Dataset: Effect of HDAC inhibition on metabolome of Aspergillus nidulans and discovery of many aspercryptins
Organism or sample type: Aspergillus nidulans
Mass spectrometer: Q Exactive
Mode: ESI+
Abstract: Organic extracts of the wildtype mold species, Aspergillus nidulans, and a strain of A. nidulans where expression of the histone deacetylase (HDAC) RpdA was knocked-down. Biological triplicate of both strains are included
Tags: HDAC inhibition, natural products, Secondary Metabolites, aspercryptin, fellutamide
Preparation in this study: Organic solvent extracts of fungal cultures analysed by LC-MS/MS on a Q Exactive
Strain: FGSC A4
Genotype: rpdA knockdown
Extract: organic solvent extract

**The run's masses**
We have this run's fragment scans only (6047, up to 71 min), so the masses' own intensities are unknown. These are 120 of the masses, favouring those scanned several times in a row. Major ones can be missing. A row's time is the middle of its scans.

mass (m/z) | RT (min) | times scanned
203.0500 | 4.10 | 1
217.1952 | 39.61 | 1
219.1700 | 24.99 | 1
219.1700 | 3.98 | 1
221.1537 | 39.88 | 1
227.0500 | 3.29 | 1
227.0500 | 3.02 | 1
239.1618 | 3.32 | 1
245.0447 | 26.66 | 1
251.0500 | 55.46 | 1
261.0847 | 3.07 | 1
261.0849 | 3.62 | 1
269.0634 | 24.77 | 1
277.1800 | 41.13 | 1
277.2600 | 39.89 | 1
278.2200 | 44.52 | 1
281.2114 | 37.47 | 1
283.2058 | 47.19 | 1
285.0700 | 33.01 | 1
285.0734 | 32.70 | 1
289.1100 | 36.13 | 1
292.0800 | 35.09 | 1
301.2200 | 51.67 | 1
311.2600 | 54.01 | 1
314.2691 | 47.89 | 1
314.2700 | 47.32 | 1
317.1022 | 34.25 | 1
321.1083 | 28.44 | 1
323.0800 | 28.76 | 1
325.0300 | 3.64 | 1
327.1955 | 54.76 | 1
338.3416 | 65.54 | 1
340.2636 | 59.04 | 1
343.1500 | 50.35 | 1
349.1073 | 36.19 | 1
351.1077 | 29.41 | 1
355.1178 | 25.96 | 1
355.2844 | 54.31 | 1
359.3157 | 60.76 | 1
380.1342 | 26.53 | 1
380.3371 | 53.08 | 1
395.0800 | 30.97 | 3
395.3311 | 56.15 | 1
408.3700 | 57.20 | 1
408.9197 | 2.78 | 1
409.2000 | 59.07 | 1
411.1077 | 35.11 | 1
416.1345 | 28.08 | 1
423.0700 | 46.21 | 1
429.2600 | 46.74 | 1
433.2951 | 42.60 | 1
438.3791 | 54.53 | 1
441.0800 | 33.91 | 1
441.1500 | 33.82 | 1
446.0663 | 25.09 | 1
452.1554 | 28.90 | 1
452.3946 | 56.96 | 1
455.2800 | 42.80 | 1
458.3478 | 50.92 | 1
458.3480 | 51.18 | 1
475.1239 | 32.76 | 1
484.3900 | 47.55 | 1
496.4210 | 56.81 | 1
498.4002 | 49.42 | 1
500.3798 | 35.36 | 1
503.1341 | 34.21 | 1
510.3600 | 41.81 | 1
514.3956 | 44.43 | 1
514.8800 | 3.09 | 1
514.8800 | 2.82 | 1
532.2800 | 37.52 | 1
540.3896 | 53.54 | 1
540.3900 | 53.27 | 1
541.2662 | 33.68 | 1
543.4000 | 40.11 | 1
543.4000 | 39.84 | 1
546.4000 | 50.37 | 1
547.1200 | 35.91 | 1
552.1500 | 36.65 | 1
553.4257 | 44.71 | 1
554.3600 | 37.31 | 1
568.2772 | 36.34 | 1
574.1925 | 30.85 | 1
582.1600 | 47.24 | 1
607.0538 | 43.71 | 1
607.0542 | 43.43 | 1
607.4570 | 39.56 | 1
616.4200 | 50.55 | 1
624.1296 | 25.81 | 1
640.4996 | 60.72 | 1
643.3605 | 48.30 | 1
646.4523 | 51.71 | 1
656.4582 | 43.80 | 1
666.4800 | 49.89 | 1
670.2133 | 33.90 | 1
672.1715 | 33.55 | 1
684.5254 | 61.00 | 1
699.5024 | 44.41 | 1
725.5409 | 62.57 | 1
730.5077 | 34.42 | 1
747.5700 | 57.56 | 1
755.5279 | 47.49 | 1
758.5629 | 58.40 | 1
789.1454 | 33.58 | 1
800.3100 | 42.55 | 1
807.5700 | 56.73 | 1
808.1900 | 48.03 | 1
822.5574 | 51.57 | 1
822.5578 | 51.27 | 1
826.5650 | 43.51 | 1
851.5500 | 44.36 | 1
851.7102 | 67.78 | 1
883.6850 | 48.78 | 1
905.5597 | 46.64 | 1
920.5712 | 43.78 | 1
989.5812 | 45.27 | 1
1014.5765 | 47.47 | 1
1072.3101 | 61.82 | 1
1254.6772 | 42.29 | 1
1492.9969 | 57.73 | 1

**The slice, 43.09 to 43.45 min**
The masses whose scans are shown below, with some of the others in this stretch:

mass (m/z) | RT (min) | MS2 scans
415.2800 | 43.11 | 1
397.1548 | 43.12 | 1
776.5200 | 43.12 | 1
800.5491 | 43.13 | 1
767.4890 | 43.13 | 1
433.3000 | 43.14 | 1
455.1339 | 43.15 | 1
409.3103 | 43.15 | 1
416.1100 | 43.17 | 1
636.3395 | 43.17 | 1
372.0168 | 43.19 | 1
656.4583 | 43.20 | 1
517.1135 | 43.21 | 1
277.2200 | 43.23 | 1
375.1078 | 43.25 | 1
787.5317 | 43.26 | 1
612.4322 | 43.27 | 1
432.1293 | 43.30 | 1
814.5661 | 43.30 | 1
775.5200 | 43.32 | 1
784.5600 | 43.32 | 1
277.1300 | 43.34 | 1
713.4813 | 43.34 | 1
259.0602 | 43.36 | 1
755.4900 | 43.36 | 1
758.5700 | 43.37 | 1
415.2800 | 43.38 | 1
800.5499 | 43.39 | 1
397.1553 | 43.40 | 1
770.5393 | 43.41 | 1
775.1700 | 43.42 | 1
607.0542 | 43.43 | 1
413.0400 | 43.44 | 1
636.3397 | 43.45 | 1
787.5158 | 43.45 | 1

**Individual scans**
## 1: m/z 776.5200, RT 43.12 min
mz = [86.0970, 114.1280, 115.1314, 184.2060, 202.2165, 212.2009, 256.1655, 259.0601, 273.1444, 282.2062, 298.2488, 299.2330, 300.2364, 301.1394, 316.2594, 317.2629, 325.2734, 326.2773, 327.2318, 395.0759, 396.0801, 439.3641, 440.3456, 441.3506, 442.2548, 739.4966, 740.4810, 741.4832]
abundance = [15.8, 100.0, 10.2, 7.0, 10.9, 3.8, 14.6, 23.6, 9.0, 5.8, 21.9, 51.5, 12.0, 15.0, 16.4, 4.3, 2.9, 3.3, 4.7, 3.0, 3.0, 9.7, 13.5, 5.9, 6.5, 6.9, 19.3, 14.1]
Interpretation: Neutral losses: H2O + NH3 to 741.4832. By mass alone: 114.1280 C7H16N+, 86.0970 C5H12N+. Possible markers: 86.0970 (leucine or isoleucine immonium).

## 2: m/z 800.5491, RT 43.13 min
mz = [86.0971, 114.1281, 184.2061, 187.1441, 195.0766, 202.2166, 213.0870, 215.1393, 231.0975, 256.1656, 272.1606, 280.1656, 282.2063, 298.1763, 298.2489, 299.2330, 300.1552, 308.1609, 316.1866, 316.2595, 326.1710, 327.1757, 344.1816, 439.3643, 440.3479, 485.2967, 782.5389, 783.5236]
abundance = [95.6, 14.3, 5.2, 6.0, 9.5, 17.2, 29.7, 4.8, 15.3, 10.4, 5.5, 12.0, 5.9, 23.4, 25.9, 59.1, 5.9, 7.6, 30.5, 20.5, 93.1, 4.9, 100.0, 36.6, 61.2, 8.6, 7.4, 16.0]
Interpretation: Neutral losses: NH3 to 783.5236. By mass alone: 114.1281 C7H16N+, 86.0971 C5H12N+. Possible markers: 86.0971 (leucine or isoleucine immonium).

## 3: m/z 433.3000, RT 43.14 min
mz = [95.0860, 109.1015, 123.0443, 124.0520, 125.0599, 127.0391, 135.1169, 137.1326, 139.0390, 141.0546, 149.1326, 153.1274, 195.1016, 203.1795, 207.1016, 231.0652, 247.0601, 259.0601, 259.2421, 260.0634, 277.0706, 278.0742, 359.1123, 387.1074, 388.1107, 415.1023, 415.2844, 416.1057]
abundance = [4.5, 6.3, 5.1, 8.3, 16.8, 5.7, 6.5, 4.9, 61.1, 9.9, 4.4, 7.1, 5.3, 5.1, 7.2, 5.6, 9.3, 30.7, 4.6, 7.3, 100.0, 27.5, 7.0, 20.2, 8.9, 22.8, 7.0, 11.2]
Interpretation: By mass alone: 139.0390 C7H7O3+, 135.1169 C10H15+, 127.0391 C6H7O3+, 125.0599 C7H9O2+, 123.0443 C7H7O2+, 109.1015 C8H13+.

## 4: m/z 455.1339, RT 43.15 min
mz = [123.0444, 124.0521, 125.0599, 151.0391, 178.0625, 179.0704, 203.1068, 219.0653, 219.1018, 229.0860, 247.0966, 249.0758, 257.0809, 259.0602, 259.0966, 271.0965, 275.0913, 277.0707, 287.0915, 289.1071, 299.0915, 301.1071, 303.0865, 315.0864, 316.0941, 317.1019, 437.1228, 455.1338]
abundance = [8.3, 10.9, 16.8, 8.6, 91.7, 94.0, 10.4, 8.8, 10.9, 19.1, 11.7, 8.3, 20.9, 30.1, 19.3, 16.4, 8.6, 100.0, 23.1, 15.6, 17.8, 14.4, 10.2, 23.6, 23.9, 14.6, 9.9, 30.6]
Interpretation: Composition C24H23O9+; not identified further.
Assigned peaks:
- m/z 455.1338 C24H23O9+ precursor
- m/z 317.1019 C17H17O6+
- m/z 316.0941 C17H16O6+•
- m/z 315.0864 C17H15O6+
- m/z 303.0865 C16H15O6+
- m/z 301.1071 C17H17O5+
- m/z 299.0915 C17H15O5+
- m/z 289.1071 C16H17O5+
- m/z 287.0915 C16H15O5+
- m/z 277.0707 C14H13O6+
- m/z 271.0965 C16H15O4+
- m/z 259.0966 C15H15O4+
- m/z 259.0602 C14H11O5+
- m/z 257.0809 C15H13O4+
- m/z 249.0758 C13H13O5+
- m/z 247.0966 C14H15O4+
- m/z 229.0860 C14H13O3+
- m/z 219.1018 C13H15O3+
- m/z 219.0653 C12H11O4+
- m/z 203.1068 C13H15O2+
- m/z 179.0704 C10H11O3+
- m/z 178.0625 C10H10O3+•
- m/z 151.0391 C8H7O3+
- m/z 125.0599 C7H9O2+
- m/z 124.0521 C7H8O2+•
- m/z 123.0444 C7H7O2+

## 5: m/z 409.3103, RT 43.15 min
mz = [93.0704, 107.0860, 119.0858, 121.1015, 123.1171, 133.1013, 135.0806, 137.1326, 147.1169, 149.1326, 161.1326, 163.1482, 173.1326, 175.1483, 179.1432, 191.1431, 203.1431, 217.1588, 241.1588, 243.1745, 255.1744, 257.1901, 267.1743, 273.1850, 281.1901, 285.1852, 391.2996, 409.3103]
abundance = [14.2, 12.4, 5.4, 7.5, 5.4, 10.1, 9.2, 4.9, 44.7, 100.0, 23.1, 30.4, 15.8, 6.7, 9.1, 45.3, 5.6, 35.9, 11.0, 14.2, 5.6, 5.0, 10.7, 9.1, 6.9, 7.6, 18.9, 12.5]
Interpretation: Composition C28H41O2+; not identified further.
Assigned peaks:
- m/z 409.3103 C28H41O2+ precursor
- m/z 391.2996 C28H39O+
- m/z 285.1852 C19H25O2+
- m/z 281.1901 C20H25O+
- m/z 273.1850 C18H25O2+
- m/z 267.1743 C19H23O+
- m/z 257.1901 C18H25O+
- m/z 255.1744 C18H23O+
- m/z 243.1745 C17H23O+
- m/z 241.1588 C17H21O+
- m/z 217.1588 C15H21O+
- m/z 203.1431 C14H19O+
- m/z 191.1431 C13H19O+
- m/z 179.1432 C12H19O+
- m/z 175.1483 C13H19+
- m/z 173.1326 C13H17+
- m/z 163.1482 C12H19+
- m/z 161.1326 C12H17+
- m/z 149.1326 C11H17+
- m/z 147.1169 C11H15+
- m/z 137.1326 C10H17+
- m/z 135.0806 C9H11O+
- m/z 133.1013 C10H13+
- m/z 123.1171 C9H15+
- m/z 121.1015 C9H13+
- m/z 119.0858 C9H11+
- m/z 107.0860 C8H11+
- m/z 93.0704 C7H9+

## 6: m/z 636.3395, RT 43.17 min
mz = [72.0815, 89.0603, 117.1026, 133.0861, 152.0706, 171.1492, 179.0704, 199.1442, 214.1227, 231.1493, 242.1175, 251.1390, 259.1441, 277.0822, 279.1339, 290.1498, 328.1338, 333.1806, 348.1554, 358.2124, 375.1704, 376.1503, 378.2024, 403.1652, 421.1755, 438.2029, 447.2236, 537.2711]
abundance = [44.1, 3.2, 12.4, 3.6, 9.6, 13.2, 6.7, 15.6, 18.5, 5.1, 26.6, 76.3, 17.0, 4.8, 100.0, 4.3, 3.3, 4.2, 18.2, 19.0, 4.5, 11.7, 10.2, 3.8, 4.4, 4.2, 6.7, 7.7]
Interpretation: Likely formula C34H45N5O7 ([M+H]+, ion C34H46N5O7+).
Assigned peaks:
- m/z 537.2711 C29H37N4O6+
- m/z 438.2029 C24H28N3O5+
- m/z 378.2024 C19H28N3O5+
- m/z 376.1503 C18H22N3O6+
- m/z 348.1554 C17H22N3O5+
- m/z 277.0822 C13H13N2O5+
- m/z 259.1441 C15H19N2O2+
- m/z 251.1390 C13H19N2O3+
- m/z 242.1175 C15H16NO2+
- m/z 231.1493 C14H19N2O+
- m/z 214.1227 C14H16NO+
- m/z 199.1442 C10H19N2O2+
- m/z 179.0704 C10H11O3+
- m/z 171.1492 C9H19N2O+
- m/z 152.0706 C8H10NO2+
- m/z 117.1026 C5H13N2O+
- m/z 72.0815 C4H10N+

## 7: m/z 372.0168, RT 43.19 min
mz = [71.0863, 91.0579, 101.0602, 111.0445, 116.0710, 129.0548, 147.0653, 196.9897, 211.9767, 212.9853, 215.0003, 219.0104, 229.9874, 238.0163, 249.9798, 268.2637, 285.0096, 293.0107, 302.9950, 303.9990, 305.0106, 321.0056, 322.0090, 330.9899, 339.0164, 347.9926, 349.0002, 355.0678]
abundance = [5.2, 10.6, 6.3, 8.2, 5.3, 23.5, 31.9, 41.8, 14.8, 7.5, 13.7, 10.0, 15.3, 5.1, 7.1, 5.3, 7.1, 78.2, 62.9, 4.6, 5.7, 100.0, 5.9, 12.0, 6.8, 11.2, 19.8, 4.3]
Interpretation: By mass alone: 129.0548 C6H9O3+, 116.0710 C5H10NO2+, 111.0445 C6H7O2+, 101.0602 C5H9O2+, 71.0863 C5H11+.

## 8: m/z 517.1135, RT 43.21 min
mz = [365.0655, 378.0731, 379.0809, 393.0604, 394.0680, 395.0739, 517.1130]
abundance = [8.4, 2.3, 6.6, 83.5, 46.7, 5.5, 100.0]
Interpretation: Likely formula C28H20O10 ([M+H]+, ion C28H21O10+).
Assigned peaks:
- m/z 517.1130 C28H21O10+ precursor
- m/z 393.0604 C21H13O8+
- m/z 365.0655 C20H13O7+

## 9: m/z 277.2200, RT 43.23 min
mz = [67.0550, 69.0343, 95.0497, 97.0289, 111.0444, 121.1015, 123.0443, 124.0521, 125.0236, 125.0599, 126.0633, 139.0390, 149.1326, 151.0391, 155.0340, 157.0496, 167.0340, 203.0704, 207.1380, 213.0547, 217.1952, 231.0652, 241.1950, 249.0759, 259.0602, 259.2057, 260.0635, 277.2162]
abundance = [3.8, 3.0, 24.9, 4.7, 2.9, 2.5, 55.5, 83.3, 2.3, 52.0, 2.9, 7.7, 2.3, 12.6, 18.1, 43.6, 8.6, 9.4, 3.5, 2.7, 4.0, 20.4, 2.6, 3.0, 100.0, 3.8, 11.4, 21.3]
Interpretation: No annotation.

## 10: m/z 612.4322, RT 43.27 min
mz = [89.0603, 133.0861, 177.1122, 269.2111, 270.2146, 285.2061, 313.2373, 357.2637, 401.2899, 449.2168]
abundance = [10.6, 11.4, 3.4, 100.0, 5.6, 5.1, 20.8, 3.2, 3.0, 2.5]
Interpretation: By mass alone: 133.0861 C6H13O3+, 89.0603 C4H9O2+.

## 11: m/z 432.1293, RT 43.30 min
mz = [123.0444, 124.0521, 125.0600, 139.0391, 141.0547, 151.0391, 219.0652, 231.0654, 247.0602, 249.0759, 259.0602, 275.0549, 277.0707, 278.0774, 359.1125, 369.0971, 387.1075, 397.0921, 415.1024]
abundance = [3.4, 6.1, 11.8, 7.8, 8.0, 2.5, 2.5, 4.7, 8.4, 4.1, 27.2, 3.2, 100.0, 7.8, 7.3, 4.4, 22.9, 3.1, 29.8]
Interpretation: Likely formula C21H18O9 ([M+NH4]+, ion C21H22NO9+).
Assigned peaks:
- m/z 415.1024 C21H19O9+
- m/z 387.1075 C20H19O8+
- m/z 369.0971 C20H17O7+
- m/z 359.1125 C19H19O7+
- m/z 277.0707 C14H13O6+
- m/z 259.0602 C14H11O5+
- m/z 249.0759 C13H13O5+
- m/z 247.0602 C13H11O5+
- m/z 231.0654 C13H11O4+
- m/z 141.0547 C7H9O3+
- m/z 139.0391 C7H7O3+
- m/z 125.0600 C7H9O2+

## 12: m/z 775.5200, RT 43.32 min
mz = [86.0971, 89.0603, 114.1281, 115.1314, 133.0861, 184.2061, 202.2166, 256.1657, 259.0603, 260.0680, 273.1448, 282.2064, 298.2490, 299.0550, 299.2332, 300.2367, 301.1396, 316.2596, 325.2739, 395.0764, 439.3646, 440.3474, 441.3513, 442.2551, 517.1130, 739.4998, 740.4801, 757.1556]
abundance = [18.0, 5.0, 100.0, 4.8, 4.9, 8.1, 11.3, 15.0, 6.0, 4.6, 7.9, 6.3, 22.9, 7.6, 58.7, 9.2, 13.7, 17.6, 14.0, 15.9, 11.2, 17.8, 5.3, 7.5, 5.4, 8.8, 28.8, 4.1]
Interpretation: By mass alone: 114.1281 C7H16N+, 89.0603 C4H9O2+, 86.0971 C5H12N+.

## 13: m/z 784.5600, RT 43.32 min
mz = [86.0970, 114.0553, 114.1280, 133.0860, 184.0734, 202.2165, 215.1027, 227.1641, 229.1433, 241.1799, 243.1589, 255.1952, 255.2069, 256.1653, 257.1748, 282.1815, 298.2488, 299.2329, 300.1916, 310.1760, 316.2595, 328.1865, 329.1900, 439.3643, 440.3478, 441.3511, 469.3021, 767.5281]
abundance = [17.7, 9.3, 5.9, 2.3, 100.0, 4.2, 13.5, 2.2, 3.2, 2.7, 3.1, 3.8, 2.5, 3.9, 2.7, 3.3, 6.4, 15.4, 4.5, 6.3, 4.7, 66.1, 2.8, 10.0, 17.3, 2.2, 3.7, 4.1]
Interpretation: By mass alone: 114.1280 C7H16N+, 114.0553 C5H8NO2+, 86.0970 C5H12N+.

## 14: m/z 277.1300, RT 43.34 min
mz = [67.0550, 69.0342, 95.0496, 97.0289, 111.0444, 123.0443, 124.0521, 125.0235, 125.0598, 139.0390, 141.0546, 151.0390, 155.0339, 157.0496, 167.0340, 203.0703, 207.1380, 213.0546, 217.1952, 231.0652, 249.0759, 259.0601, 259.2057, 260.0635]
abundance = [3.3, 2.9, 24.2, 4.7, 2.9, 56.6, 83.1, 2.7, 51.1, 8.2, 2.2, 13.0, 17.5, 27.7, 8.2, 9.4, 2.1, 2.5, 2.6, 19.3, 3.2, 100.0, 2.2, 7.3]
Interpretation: By mass alone: 125.0598 C7H9O2+, 95.0496 C6H7O+.

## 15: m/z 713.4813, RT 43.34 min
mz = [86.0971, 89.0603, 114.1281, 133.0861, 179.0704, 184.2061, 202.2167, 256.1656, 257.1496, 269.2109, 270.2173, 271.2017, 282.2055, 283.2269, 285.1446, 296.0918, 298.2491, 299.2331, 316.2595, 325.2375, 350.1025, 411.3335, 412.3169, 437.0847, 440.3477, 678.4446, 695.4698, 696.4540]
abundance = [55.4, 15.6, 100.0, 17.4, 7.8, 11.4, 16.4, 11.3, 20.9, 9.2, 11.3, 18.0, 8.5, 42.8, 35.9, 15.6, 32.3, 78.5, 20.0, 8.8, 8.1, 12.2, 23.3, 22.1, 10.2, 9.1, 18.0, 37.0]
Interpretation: Ion formula probably C35H65N6O9+.
Assigned peaks:
- m/z 696.4540 C35H62N5O9+
- m/z 678.4446 C35H60N5O8+
- m/z 440.3477 C22H44N6O3+•
- m/z 411.3335 C22H43N4O3+
- m/z 350.1025 C20H16NO5+
- m/z 325.2375 C19H33O4+
- m/z 299.2331 C16H31N2O3+
- m/z 298.2491 C16H32N3O2+
- m/z 296.0918 C17H14NO4+
- m/z 285.1446 C13H21N2O5+
- m/z 283.2269 C17H31O3+
- m/z 271.2017 C14H27N2O3+
- m/z 257.1496 C12H21N2O4+
- m/z 256.1656 C12H22N3O3+
- m/z 202.2167 C12H28NO+
- m/z 184.2061 C12H26N+
- m/z 179.0704 C10H11O3+
- m/z 114.1281 C7H16N+
- m/z 86.0971 C5H12N+

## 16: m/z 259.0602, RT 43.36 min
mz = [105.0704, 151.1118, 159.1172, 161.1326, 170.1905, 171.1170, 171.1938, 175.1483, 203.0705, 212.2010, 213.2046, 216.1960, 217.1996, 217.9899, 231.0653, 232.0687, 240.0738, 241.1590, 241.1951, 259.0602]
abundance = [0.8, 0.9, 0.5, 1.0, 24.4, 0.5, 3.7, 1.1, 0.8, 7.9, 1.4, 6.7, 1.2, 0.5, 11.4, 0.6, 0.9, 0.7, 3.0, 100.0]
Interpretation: Composition C14H11O5+; not identified further. Another ion of the same compound would help confirm this.

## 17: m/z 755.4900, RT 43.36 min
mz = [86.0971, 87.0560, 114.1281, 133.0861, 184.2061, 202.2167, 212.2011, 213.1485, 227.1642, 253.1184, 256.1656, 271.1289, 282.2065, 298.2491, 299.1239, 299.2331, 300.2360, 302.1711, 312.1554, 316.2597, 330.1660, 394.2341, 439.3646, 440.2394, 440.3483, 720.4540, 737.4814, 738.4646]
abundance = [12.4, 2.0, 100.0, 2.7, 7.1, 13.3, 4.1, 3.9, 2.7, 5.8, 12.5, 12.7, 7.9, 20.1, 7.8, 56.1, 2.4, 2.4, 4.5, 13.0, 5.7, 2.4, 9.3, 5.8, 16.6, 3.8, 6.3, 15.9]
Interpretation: Neutral losses: NH3 to 738.4646. By mass alone: 114.1281 C7H16N+, 86.0971 C5H12N+.

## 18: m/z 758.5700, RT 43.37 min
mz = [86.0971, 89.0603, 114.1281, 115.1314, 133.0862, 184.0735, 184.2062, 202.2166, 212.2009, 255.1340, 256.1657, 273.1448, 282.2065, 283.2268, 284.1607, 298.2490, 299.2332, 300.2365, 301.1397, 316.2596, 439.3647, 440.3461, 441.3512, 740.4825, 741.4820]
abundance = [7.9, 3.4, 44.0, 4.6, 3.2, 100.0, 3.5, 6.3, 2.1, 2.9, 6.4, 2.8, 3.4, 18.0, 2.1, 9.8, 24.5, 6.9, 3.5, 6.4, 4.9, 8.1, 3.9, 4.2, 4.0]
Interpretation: Lipid: PC 34:2 (C42H80NO8P, [M+H]+).
Assigned peaks:
- m/z 283.2268 C17H31O3+
- m/z 202.2166 C12H28NO+
- m/z 184.0735 C5H15NO4P+
- m/z 114.1281 C7H16N+
- m/z 86.0971 C5H12N+

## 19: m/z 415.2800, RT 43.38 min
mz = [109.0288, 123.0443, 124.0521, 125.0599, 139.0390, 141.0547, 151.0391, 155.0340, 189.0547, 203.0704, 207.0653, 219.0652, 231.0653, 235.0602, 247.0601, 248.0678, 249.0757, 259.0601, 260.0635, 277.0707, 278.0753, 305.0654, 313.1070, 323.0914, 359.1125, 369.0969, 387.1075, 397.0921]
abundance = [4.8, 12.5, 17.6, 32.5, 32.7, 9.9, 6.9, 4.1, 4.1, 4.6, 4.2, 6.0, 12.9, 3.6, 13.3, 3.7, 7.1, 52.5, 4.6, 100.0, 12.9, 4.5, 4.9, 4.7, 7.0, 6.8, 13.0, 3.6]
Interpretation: By mass alone: 141.0547 C7H9O3+, 139.0390 C7H7O3+, 125.0599 C7H9O2+, 123.0443 C7H7O2+.

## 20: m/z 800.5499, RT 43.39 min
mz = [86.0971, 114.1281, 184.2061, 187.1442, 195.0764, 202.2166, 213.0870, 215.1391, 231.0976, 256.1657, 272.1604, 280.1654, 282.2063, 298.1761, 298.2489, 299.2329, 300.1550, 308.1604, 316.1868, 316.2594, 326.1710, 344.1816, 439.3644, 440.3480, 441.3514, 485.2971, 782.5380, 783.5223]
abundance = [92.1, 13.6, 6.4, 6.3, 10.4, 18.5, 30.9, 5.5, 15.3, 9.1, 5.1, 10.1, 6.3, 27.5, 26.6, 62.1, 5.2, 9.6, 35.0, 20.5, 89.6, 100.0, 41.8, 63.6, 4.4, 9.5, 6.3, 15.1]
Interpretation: By mass alone: 114.1281 C7H16N+, 86.0971 C5H12N+. Possible markers: 86.0971 (leucine or isoleucine immonium).

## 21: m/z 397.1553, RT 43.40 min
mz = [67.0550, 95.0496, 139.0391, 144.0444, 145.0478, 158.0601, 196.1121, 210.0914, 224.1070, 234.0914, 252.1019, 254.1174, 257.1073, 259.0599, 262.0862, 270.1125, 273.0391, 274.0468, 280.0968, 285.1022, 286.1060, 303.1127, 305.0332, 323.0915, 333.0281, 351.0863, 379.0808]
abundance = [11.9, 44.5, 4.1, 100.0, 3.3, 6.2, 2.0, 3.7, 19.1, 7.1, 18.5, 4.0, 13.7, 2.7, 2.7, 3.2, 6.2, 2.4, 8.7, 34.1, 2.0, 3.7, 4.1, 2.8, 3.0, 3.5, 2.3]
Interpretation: Likely formula C25H20N2O3 ([M+H]+, ion C25H21N2O3+).
Assigned peaks:
- m/z 285.1022 C19H13N2O+
- m/z 280.0968 C17H14NO3+
- m/z 257.1073 C18H13N2+
- m/z 252.1019 C16H14NO2+
- m/z 234.0914 C16H12NO+
- m/z 224.1070 C15H14NO+
- m/z 158.0601 C10H8NO+
- m/z 144.0444 C9H6NO+
- m/z 139.0391 C7H7O3+
- m/z 95.0496 C6H7O+
- m/z 67.0550 C5H7+

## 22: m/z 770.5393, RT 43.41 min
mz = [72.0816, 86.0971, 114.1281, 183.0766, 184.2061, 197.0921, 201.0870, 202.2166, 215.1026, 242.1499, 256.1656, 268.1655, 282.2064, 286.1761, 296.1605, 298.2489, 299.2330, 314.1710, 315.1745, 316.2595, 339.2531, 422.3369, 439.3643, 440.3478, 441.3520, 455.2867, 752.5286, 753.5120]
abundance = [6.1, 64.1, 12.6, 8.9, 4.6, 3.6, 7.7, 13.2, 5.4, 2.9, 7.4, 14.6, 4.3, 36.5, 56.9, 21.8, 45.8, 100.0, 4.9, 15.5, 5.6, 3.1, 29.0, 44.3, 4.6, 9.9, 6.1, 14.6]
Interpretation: By mass alone: 114.1281 C7H16N+, 86.0971 C5H12N+, 72.0816 C4H10N+. Possible markers: 86.0971 (leucine or isoleucine immonium).

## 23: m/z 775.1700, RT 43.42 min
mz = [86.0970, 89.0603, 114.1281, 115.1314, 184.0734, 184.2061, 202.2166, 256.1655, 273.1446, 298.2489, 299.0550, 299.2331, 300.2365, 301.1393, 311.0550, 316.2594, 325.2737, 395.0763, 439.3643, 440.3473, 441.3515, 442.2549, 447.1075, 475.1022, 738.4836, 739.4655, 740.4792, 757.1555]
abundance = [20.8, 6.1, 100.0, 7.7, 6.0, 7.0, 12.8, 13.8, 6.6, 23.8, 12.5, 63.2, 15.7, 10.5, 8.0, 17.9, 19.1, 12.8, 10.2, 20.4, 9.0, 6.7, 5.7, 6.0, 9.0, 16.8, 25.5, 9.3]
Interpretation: By mass alone: 114.1281 C7H16N+, 89.0603 C4H9O2+, 86.0970 C5H12N+.

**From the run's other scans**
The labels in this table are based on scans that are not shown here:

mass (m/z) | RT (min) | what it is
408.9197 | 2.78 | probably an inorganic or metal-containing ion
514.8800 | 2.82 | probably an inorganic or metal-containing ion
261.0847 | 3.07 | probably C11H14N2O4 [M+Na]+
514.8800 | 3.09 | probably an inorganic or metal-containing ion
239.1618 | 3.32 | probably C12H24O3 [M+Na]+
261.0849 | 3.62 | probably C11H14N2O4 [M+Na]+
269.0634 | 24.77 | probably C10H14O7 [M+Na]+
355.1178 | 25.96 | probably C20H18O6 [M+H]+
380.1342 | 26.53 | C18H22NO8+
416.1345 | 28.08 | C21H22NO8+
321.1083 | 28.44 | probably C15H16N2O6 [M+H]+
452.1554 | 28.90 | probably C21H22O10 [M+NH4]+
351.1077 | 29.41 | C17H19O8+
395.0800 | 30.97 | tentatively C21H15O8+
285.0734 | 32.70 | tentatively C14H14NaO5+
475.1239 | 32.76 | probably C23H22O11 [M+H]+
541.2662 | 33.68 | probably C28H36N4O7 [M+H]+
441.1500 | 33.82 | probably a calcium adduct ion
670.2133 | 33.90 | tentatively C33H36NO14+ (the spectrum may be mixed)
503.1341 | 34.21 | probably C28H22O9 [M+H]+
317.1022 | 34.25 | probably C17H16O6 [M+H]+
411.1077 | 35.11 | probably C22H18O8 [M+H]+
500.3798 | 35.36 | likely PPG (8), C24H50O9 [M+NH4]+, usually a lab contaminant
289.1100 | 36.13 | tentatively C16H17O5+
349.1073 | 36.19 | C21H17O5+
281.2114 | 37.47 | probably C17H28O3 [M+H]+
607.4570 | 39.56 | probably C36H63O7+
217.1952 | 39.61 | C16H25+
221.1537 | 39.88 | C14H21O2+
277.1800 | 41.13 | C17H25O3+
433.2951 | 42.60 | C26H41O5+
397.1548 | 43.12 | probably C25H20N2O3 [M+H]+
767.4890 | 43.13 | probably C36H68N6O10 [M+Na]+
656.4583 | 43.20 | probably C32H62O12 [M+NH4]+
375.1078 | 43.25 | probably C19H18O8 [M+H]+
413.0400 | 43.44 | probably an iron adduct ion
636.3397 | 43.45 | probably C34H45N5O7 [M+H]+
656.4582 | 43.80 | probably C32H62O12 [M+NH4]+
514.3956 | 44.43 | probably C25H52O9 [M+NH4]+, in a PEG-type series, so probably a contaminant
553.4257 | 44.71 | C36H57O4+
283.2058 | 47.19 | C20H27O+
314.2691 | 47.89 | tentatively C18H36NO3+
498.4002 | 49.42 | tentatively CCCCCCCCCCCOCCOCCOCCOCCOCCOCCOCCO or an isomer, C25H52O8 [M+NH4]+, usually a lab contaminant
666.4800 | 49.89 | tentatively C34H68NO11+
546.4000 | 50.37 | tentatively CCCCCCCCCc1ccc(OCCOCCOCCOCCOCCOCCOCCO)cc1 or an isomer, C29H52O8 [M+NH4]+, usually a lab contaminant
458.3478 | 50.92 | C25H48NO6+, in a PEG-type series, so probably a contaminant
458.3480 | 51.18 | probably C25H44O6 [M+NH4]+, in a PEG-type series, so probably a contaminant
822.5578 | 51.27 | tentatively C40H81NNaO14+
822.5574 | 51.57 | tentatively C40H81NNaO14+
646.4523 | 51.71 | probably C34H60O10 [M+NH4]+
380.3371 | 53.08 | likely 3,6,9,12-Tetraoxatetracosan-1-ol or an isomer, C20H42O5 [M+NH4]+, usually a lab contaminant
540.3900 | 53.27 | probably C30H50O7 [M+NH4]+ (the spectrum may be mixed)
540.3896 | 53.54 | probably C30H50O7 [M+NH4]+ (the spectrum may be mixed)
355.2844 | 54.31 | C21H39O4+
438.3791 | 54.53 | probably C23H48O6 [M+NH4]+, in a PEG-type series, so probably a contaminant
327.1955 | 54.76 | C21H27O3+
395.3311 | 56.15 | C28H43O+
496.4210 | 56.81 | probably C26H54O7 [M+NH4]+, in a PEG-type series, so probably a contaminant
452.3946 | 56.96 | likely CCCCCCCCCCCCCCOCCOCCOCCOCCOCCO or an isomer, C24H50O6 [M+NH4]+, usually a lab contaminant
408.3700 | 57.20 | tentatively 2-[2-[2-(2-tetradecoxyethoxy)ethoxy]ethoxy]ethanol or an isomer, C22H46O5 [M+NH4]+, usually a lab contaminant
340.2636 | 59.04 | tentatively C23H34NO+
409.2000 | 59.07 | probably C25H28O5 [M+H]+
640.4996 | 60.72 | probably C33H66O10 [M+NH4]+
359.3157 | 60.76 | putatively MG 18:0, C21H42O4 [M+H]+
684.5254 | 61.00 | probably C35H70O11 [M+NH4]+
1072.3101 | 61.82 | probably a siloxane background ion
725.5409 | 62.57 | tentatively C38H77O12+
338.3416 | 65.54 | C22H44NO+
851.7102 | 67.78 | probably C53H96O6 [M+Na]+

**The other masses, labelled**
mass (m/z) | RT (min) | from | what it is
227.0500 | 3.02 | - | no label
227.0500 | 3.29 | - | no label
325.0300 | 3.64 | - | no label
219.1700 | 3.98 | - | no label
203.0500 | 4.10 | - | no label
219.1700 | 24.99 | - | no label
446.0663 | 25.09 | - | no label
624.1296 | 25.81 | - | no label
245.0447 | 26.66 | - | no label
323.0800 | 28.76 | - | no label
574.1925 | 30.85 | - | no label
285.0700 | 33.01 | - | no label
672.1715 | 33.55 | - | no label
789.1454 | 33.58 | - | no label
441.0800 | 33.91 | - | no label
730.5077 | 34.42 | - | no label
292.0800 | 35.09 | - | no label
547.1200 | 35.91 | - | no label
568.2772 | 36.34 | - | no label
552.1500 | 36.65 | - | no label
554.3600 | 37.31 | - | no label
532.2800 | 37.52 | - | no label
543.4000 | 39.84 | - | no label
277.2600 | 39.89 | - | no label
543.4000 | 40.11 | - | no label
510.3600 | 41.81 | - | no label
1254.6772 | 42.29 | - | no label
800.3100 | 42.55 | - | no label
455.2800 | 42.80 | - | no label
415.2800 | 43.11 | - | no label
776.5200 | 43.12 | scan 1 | no label
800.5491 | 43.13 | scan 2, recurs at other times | no label (perhaps background, or a peak's tail)
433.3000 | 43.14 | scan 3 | no label
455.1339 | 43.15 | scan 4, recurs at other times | C24H23O9+ (perhaps background, or a peak's tail)
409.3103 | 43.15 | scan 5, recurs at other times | C28H41O2+ (perhaps background, or a peak's tail)
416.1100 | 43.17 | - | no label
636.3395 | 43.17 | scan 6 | probably C34H45N5O7 [M+H]+
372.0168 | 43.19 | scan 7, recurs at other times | no label (perhaps background, or a peak's tail)
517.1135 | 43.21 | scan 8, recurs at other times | probably C28H20O10 [M+H]+ (perhaps background, or a peak's tail)
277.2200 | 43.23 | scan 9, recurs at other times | no label (perhaps background, or a peak's tail)
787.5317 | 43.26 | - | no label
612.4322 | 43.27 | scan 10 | no label
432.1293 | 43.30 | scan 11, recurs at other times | probably C21H18O9 [M+NH4]+ (perhaps background, or a peak's tail)
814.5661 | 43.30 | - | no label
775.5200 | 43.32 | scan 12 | no label
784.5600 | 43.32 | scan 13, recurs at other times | no label (perhaps background, or a peak's tail)
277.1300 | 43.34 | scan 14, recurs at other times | no label (perhaps background, or a peak's tail)
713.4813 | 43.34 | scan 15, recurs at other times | tentatively C35H65N6O9+ (perhaps background, or a peak's tail)
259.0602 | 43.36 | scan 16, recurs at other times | probably C14H11O5+ (perhaps background, or a peak's tail)
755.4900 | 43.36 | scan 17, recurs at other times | no label (perhaps background, or a peak's tail)
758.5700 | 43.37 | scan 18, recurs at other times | PC 34:2, C42H80NO8P [M+H]+ (perhaps background, or a peak's tail)
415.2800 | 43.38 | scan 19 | no label
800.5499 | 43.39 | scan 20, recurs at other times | no label (perhaps background, or a peak's tail)
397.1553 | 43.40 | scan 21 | probably C25H20N2O3 [M+H]+
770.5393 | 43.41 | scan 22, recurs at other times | no label (perhaps background, or a peak's tail)
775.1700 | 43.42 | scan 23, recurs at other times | no label (perhaps background, or a peak's tail)
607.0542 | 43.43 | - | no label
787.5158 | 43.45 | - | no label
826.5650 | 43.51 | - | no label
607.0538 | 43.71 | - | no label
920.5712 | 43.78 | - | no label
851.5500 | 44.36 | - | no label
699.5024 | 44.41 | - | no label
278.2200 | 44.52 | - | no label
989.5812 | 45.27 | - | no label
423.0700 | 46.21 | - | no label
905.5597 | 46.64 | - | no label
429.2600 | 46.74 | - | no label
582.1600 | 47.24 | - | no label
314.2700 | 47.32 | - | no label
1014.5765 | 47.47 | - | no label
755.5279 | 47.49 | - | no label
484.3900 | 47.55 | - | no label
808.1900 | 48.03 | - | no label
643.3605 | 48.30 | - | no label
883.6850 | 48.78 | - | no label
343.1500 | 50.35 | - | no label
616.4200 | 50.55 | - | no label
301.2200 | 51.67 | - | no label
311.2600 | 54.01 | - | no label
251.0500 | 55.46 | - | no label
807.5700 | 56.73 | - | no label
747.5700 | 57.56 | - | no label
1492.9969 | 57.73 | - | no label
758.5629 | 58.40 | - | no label